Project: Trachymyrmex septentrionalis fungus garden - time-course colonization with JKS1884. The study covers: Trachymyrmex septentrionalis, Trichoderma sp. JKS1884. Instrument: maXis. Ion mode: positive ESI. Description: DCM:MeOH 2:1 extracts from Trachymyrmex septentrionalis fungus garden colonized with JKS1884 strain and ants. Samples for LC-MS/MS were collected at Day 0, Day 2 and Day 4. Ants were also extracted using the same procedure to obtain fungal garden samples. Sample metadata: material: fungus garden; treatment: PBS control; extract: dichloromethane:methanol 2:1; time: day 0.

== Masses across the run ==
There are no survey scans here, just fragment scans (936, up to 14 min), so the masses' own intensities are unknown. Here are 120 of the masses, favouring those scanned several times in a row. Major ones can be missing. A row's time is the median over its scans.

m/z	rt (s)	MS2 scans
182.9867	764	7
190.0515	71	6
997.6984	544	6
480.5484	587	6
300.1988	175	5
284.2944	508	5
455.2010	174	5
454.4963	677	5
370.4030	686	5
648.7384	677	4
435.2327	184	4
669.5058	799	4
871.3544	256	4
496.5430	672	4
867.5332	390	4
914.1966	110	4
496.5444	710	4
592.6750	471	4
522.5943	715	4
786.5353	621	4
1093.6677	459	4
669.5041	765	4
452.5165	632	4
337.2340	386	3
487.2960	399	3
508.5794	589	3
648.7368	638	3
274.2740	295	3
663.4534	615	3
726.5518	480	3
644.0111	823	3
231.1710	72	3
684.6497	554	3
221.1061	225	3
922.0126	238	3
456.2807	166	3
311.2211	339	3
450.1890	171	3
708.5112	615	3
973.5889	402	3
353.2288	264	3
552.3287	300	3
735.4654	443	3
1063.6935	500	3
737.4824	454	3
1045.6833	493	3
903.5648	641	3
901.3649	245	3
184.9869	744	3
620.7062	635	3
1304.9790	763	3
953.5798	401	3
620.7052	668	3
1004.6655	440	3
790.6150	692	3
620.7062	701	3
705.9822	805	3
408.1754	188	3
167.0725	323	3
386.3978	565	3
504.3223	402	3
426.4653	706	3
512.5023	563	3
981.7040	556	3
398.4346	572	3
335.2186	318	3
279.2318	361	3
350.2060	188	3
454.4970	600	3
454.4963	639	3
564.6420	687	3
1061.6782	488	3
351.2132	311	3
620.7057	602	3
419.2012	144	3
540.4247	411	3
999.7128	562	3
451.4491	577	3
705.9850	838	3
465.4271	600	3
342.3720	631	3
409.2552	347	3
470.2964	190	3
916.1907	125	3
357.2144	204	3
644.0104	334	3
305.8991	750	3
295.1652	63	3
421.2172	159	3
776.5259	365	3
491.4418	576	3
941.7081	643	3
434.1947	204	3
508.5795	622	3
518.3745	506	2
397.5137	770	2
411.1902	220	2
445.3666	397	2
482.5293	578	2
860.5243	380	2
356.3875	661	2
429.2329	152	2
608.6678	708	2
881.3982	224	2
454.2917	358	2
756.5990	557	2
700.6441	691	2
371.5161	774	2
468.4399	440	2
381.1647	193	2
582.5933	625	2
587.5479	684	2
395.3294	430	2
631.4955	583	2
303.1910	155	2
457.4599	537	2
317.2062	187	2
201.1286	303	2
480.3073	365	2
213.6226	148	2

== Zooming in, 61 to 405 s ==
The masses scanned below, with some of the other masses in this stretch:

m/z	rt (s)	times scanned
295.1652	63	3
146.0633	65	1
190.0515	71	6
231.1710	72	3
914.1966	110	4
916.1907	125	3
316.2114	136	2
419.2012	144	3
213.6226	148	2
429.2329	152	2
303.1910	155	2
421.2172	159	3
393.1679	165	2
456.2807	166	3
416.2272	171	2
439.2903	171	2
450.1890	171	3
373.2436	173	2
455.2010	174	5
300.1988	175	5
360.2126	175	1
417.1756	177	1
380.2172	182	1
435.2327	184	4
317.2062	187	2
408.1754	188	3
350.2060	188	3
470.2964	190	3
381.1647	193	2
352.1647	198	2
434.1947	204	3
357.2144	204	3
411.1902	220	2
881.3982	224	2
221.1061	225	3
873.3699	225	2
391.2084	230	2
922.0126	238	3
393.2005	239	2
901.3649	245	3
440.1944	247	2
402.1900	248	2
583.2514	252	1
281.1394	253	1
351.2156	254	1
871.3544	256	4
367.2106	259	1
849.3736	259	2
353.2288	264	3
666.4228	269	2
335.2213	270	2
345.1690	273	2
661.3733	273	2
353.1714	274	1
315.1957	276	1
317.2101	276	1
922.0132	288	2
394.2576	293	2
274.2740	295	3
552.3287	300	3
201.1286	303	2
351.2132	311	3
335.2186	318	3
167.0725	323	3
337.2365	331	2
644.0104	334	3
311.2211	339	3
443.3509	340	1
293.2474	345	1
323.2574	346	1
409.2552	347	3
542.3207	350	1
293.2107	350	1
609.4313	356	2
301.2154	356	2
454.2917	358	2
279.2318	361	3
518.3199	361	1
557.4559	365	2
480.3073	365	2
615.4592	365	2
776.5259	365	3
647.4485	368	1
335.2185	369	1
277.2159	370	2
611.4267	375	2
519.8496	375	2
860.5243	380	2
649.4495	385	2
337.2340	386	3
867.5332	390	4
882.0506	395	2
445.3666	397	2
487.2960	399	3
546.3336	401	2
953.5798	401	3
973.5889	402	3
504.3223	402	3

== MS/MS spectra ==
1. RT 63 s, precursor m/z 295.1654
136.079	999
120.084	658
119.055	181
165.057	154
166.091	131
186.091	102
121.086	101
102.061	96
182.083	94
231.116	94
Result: Ion C15H23N2O4+, likely [M+H]+ of C15H22N2O4; structure open. Much of the strong signal is not assigned to this ion.

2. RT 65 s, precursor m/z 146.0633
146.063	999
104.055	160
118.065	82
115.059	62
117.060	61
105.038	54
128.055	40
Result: Best ion formula, uncertain: C6H12NOS+.

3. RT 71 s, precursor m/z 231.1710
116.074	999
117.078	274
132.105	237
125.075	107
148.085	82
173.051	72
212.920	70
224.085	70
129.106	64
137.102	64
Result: Best ion formula, uncertain: C11H23N2O3+. A better scan would help confirm this. Much of the strong signal is not assigned to this ion.

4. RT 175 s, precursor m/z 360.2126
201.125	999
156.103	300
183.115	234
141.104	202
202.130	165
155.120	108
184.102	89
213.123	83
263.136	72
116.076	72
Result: Ion C16H30N3O6+, likely [M+H]+ of C16H29N3O6; structure open. (p = 0.71).
Fragment ions:
  155.120: C8H15N2O+
  156.103: C8H14NO2+
  201.125: C9H17N2O3+ (loss of C7H13NO3)

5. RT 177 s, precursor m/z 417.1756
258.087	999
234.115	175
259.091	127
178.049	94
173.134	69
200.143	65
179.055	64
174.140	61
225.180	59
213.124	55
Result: Best ion formula, uncertain: C20H25N4O6+. (p = 0.58).
Fragment ions:
  173.134: C13H17+
  179.055: C6H11O6+
  213.124: C10H17N2O3+
  234.115: C13H16NO3+ (loss of C7H9N3O3)
  258.087: C10H14N2O6+•

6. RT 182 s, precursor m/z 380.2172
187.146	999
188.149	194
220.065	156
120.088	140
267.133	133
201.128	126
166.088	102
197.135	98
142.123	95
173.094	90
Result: Ion C19H30N3O5+, likely [M+H]+ of C19H29N3O5; structure open. (p = 0.80).
Ranked candidates for C19H29N3O5 [M+H]+:
  Leu-Thr-Phe, CC(C)CC(N)C(=O)NC(C(=O)NC(Cc1ccccc1)C(=O)O)C(C)O, p=9%
  Thr-Leu-Phe, CC(C)CC(NC(=O)C(N)C(C)O)C(=O)NC(Cc1ccccc1)C(=O)O, p=7%
  Thr-Ile-Phe, CCC(C)C(NC(=O)C(N)C(C)O)C(=O)NC(Cc1ccccc1)C(=O)O, p=4%
  other, p=80%
Fragment ions:
  142.123: C8H16NO+
  166.088: C9H12NO2+
  173.094: C7H13N2O3+
  187.146: C9H19N2O2+ (loss of C10H11NO3)
  197.135: C15H17+ (loss of C4H13N3O5)
  201.128: C14H17O+ (loss of C5H13N3O4)

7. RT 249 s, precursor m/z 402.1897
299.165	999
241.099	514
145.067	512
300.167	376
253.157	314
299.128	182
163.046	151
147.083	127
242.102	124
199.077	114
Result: Best ion formula, uncertain: C22H28NO6+. A better scan would help confirm this.

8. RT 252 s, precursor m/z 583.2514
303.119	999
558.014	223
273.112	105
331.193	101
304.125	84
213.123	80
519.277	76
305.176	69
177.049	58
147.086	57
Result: Ion C30H40NaO10+, likely [2M+Na]+ of C15H20O5; structure open. Another ion of the same compound would help confirm this. (p = 0.79).
Fragment ions:
  303.119: C24H15+
  331.193: C20H27O4+

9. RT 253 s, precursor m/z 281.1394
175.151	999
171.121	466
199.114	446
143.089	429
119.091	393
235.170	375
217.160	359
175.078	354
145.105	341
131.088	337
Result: Elutes with scan 8, and the two masses fit one molecule, C15H20O5, as [2M+Na]+ there and [M+H]+ here. The ion is then C15H21O5+.

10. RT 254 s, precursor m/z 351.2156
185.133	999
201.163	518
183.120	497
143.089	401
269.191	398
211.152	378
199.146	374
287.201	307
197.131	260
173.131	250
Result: Ion formula C20H31O5+; adduct and structure open. A better scan would help confirm this. Much of the strong signal is not assigned to this ion.

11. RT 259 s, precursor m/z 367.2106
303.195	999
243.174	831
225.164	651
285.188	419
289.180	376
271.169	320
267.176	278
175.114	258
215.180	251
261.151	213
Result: Ion C20H31O6+, likely [M+H]+ of C20H30O6; structure open. (p = 0.89).
Fragment ions:
  175.114: C12H15O+ (loss of C8H16O5)
  215.180: C16H23+ (loss of C4H8O6)
  225.164: C17H21+
  261.151: C16H21O3+ (loss of C4H10O3)
  267.176: C19H23O+
  271.169: C18H23O2+
  285.188: C19H25O2+
  289.180: C18H25O3+ (loss of C2H6O3)
  303.195: C19H27O3+ (loss of CH2O2 + H2O)

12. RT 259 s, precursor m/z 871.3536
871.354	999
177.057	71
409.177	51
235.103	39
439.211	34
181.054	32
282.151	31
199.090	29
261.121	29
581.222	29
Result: Ion C47H52N4NaO11+, likely [M+Na]+ of C47H52N4O11; structure open. Another ion of the same compound would help confirm this. (p = 0.70).
Fragment ions:
  177.057: C13H7N+•
  181.054: C12H7NO+•
  235.103: C5H16N4NaO5+
  282.151: C18H20NO2+
  871.354: C47H52N4NaO11+ (precursor)

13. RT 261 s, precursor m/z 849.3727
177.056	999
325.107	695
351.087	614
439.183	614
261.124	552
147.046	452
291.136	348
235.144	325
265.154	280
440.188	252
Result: Elutes with scan 12, and the two masses fit one molecule, C47H52N4O11, as [M+Na]+ there and [M+H]+ here. The ion is then C47H53N4O11+.
Fragment ions:
  177.056: C10H9O3+
  235.144: C13H19N2O2+
  261.124: C14H17N2O3+
  291.136: C15H19N2O4+

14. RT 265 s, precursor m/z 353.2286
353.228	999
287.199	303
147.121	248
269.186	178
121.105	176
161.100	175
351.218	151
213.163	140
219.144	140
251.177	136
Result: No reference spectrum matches. No formula scored well.

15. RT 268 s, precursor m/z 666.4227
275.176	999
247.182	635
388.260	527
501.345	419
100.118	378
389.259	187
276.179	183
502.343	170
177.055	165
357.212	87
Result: Ion C37H56N5O6+, likely [M+H]+ of C37H55N5O6; structure open. (p = 0.80).
Fragment ions:
  177.055: C10H9O3+
  247.182: C15H23N2O+
  275.176: C16H23N2O2+
  389.259: C26H33N2O+
  501.345: C28H45N4O4+ (loss of C9H11NO2)

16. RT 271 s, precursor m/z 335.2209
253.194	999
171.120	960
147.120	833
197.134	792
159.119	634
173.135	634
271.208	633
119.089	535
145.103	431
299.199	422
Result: Ion formula C20H31O4+; adduct and structure open. Another ion of the same compound would help confirm this. Much of the strong signal is not assigned to this ion.

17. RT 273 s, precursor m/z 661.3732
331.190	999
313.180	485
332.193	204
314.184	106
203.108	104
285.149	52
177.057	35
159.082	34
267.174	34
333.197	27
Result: Best ion formula, uncertain: C40H53O8+. Another ion of the same compound would help confirm this.

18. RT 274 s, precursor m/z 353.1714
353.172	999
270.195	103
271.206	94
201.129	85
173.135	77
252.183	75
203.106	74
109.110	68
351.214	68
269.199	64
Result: Best ion formula, uncertain: C20H26NaO4+.

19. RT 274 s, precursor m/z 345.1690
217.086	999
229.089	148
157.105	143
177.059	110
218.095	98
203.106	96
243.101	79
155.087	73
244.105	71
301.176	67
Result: Ion C20H25O5+, likely [M+H]+ of C20H24O5; structure open. A better scan would help confirm this. (p = 0.75).
Fragment ions:
  155.087: C12H11+ (loss of C8H14O5)
  217.086: C13H13O3+ (loss of C7H12O2)
  243.101: C15H15O3+ (loss of C5H10O2)

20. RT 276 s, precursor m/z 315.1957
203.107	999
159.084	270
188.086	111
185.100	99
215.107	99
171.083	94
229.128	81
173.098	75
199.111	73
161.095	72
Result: Ion C20H27O3+, likely [M+H]+ of C20H26O3; structure open. (p = 0.82).
Ranked candidates for C20H26O3 [M+H]+:
  Hypargenin c, CC(C)c1cc2c(cc1O)C1(C)CCCC(C)(C)C1C(=O)C2=O, p=8%
  Mandarone A, CC(C)c1cc2c(cc1O)C1(C)CCC(=O)C(C)(C)C1CC2=O, p=4%
  COc1cc2c(cc1C(C)=O)CCC1C(C)(C)C(=O)CCC21C, p=3%
  other, p=85%
Fragment ions:
  173.098: C12H13O+ (loss of C8H14O2)
  203.107: C13H15O2+ (loss of C7H12O)
  215.107: C14H15O2+ (loss of C6H12O)

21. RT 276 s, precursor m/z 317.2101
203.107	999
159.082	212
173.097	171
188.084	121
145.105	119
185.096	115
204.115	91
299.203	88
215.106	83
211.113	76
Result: Ion C20H29O3+, likely [M+H]+ of C20H28O3; structure open. (p = 0.84).
Fragment ions:
  159.082: C11H11O+ (loss of C9H18O2)
  173.097: C12H13O+ (loss of C8H16O2)
  188.084: C12H12O2+•
  203.107: C13H15O2+ (loss of C7H14O)
  299.203: C20H27O2+ (loss of H2O)

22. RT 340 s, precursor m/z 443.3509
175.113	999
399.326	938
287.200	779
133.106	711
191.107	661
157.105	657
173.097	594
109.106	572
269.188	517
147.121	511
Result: Ion formula C29H47O3+; adduct and structure open.

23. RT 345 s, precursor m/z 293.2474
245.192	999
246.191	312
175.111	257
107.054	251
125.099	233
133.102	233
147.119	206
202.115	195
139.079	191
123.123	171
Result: Best ion formula, uncertain: C19H33O2+. Much of the strong signal is not assigned to this ion.

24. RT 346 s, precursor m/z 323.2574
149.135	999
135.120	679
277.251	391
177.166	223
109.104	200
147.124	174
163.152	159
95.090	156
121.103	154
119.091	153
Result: Ion formula C20H35O3+; adduct and structure open. A better scan would help confirm this. Much of the strong signal is not assigned to this ion.

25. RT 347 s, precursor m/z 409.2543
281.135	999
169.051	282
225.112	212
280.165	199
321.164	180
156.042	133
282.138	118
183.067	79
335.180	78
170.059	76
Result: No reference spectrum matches. No formula scored well.

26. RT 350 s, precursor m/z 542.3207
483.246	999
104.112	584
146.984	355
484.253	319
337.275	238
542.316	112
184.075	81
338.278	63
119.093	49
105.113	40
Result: Best ion formula, uncertain: C26H50NNaO7P+. A better scan would help confirm this.

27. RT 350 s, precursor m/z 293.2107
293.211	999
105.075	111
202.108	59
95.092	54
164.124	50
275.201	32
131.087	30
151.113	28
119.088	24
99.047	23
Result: Best ion formula, uncertain: C18H29O3+.

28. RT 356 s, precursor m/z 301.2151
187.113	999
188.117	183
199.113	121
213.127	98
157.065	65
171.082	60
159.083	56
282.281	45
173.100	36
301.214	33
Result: Ion C20H29O2+, likely [M+H]+ of C20H28O2; structure open. (p = 0.85).
Ranked candidates for C20H28O2 [M+H]+:
  7-oxodehydroabietinol, CC(C)c1ccc2c(c1)C(=O)CC1C(C)(CO)CCCC21C, p=24%
  other, p=76%
Fragment ions:
  157.065: C11H9O+ (loss of C9H20O)
  171.082: C12H11O+ (loss of C8H18O)
  187.113: C13H15O+ (loss of C7H14O)
  199.113: C14H15O+ (loss of C6H14O)
  213.127: C15H17O+ (loss of C5H12O)
  301.214: C20H29O2+ (precursor)

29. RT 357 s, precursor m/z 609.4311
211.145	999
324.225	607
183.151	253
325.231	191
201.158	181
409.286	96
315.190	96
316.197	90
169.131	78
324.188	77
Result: Best ion formula, uncertain: C31H57N6O6+. (p = 0.60).
Ranked candidates for C31H56N6O6 [M+H]+:
  CCC(C)C(NC(=O)C1CCCN1)C(=O)NC(CC(C)C)C(=O)NC(C)(C)C(=O)N1CCCC1C(=O)NC(CO)C(C)C, p=38%
  other, p=62%
Fragment ions:
  183.151: C10H19N2O+
  211.145: C11H19N2O2+
  324.188: C11H26N5O6+
  324.225: C12H30N5O5+
  409.286: C21H37N4O4+

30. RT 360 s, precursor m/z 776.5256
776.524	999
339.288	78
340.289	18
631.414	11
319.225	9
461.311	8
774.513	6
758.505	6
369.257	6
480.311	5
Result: [M+Na]+ of C38H71N7O8; a weak lead is Hypocrin NPDG C, CCCCCCCC(=O)NC(C)(C)C(=O)NCC(=O)NC(CC(C)C)C(=O)NC(C)(C)C(=O)NCC(=O)NC(C(=O)NC(CO)CC(C)C)C(C)CC or something close to it. Another ion of the same compound would help confirm this. (p = 0.51)

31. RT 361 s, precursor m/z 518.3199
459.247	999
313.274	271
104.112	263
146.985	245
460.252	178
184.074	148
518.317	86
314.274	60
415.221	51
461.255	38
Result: Ion formula C24H50NNaO7P+; adduct and structure open. A better scan would help confirm this.

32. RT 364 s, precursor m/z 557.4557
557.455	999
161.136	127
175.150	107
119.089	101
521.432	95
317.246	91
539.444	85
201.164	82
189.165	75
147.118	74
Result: Ion formula C36H61O4+; adduct and structure open. A better scan would help confirm this.

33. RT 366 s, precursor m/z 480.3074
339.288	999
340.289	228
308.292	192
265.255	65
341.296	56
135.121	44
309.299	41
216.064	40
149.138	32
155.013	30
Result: Ion formula C23H47NO7P+; adduct and structure open. A better scan would help confirm this.

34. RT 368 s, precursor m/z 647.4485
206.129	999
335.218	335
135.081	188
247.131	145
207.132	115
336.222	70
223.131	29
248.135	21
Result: Best ion formula, uncertain: C36H64NaO8+. (p = 0.50).
Fragment ions:
  135.081: C9H11O+
  247.131: C13H20NaO3+

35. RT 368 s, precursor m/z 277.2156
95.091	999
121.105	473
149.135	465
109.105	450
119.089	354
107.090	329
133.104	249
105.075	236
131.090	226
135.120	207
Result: Ion formula C18H29O2+; adduct and structure open. A better scan would help confirm this. Much of the strong signal is not assigned to this ion.

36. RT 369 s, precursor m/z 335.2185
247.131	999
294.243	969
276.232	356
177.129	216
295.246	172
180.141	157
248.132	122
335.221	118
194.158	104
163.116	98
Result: A weak lead: FA 18:2;O2, C18H32O4, [M+Na]+.

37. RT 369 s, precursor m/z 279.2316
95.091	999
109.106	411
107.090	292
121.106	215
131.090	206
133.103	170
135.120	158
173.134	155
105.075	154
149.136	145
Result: Ion formula C18H31O2+; adduct and structure open. A better scan would help confirm this. Much of the strong signal is not assigned to this ion.

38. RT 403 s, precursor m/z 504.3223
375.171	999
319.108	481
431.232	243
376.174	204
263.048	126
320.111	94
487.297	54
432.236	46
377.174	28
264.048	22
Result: Best ion formula, uncertain: C29H47NO4P+. Another ion of the same compound would help confirm this.

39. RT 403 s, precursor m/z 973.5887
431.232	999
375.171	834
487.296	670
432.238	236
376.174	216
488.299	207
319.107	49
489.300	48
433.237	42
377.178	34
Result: Best ion formula, uncertain: C58H87O8P2+. Another ion of the same compound would help confirm this. (p = 0.62).
Fragment ions:
  319.107: C10H25O7P2+
  375.171: C14H33O7P2+
  431.232: C18H41O7P2+
  487.296: C22H49O7P2+

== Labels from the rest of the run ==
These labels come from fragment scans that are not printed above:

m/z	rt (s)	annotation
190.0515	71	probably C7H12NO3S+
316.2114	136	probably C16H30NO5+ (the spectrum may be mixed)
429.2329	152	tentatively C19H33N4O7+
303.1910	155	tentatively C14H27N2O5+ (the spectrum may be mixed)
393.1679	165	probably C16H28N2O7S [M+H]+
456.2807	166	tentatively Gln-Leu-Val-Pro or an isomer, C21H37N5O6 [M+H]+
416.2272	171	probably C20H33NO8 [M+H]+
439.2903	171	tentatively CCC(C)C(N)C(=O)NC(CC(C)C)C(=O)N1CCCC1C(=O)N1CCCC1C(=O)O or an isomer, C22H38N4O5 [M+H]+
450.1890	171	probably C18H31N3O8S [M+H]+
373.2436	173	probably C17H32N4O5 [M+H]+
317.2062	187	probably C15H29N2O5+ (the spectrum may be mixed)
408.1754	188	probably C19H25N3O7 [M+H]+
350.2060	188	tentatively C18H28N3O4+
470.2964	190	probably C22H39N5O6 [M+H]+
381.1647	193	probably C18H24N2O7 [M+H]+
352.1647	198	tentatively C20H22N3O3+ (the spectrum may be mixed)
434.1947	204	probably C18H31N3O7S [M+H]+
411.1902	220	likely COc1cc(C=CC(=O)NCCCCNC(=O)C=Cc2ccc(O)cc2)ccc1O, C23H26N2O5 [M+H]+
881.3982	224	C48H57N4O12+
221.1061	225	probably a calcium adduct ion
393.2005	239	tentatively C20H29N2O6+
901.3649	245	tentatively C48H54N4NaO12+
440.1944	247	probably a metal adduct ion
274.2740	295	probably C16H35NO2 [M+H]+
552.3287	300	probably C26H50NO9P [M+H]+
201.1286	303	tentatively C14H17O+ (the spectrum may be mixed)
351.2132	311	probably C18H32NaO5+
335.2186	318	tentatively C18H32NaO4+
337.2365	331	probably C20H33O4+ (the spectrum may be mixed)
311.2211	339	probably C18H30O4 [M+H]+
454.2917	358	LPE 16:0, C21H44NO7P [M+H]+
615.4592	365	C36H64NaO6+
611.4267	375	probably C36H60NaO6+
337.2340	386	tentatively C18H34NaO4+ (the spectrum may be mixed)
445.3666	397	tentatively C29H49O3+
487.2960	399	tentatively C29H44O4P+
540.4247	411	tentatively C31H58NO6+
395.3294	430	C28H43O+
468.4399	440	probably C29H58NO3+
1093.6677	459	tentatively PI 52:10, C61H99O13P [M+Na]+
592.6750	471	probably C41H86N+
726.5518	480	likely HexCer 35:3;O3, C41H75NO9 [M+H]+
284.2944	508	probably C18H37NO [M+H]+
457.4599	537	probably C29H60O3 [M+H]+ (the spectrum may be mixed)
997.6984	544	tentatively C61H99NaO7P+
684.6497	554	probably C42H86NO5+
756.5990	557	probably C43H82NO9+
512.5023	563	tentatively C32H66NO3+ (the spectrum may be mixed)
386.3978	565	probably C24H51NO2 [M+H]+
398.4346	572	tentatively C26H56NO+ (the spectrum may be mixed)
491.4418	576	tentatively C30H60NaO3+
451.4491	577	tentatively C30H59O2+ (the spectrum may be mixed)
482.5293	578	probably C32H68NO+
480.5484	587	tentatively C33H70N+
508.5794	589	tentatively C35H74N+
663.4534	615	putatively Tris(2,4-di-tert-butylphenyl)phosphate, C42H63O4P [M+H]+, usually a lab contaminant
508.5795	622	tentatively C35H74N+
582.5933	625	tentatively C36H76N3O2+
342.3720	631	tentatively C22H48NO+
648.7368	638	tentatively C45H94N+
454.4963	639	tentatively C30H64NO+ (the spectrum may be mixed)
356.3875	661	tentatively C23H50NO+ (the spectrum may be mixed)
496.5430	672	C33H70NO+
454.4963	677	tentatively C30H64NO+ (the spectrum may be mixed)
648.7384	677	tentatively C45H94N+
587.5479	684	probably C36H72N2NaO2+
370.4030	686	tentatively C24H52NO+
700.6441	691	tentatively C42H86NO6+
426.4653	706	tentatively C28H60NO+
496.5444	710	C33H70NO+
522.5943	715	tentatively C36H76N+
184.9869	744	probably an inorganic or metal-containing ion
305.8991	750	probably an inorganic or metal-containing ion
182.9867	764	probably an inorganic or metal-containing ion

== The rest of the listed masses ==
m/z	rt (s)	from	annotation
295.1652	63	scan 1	probably C15H22N2O4 [M+H]+ (the spectrum may be mixed)
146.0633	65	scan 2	tentatively C6H12NOS+
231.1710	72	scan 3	tentatively C11H23N2O3+ (the spectrum may be mixed)
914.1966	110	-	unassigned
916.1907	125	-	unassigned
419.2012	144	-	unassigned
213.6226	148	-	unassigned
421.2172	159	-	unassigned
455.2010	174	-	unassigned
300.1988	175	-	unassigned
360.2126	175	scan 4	probably C16H29N3O6 [M+H]+
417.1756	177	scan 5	tentatively C20H25N4O6+
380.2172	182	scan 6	probably C19H29N3O5 [M+H]+
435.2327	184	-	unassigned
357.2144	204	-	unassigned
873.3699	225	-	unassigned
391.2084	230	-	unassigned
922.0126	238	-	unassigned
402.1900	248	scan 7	tentatively C22H28NO6+
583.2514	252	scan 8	probably C15H20O5 [2M+Na]+
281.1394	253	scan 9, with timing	probably [M+H]+ of the molecule that gives 583.2514 (C15H20O5)
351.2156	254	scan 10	probably C20H31O5+ (the spectrum may be mixed)
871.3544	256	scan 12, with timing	probably [M+Na]+ of the molecule that gives 849.3736 (C47H52N4O11)
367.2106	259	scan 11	probably C20H30O6 [M+H]+
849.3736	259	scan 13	probably C47H52N4O11 [M+H]+
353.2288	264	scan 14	unassigned
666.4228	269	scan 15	probably C37H55N5O6 [M+H]+
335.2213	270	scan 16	probably C20H31O4+ (the spectrum may be mixed)
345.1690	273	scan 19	probably C20H24O5 [M+H]+
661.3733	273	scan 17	tentatively C40H53O8+
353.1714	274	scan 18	tentatively C20H26NaO4+
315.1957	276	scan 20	probably C20H26O3 [M+H]+
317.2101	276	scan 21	probably C20H28O3 [M+H]+
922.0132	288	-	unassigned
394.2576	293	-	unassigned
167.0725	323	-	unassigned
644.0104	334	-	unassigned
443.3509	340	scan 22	probably C29H47O3+
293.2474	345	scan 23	tentatively C19H33O2+ (the spectrum may be mixed)
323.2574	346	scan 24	probably C20H35O3+ (the spectrum may be mixed)
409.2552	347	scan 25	unassigned
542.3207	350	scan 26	tentatively C26H50NNaO7P+
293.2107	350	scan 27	tentatively C18H29O3+
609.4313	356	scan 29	tentatively C31H57N6O6+
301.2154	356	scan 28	probably C20H28O2 [M+H]+
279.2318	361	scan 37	probably C18H31O2+ (the spectrum may be mixed)
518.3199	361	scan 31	probably C24H50NNaO7P+
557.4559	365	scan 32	probably C36H61O4+
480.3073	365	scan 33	probably C23H47NO7P+
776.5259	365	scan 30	tentatively Hypocrin NPDG C or an isomer, C38H71N7O8 [M+Na]+
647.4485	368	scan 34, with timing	probably [2M+Na]+ of the molecule that gives 335.2185 (tentatively FA 18:2;O2)
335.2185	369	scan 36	tentatively FA 18:2;O2, C18H32O4 [M+Na]+
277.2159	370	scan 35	probably C18H29O2+ (the spectrum may be mixed)
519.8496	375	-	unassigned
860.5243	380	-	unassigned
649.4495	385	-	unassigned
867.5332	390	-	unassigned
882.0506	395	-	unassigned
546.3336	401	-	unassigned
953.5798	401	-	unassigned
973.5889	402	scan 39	tentatively C58H87O8P2+
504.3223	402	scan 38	tentatively C29H47NO4P+
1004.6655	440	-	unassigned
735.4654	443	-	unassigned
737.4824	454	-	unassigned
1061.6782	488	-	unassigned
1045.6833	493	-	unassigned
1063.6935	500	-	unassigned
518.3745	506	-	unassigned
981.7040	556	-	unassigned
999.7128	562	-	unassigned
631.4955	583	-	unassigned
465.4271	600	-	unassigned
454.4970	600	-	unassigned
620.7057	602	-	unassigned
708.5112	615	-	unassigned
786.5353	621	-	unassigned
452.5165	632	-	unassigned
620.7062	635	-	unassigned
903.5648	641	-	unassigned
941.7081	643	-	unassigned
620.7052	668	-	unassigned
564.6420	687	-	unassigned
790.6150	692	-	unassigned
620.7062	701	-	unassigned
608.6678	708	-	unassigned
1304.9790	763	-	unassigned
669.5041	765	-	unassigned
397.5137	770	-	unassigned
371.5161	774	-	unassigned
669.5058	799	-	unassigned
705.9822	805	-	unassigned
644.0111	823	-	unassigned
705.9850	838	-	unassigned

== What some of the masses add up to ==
- At 252 s, 2 masses probably come from one molecule, C15H20O5: 583.2514 [2M+Na]+ and 281.1394 [M+H]+.
- At 259 s, 2 masses probably come from one molecule, C47H52N4O11: 849.3736 [M+H]+ and 871.3544 [M+Na]+.
- At 369 s, 2 masses probably come from one molecule, tentatively FA 18:2;O2 (C18H32O4): 335.2185 [M+Na]+ and 647.4485 [2M+Na]+.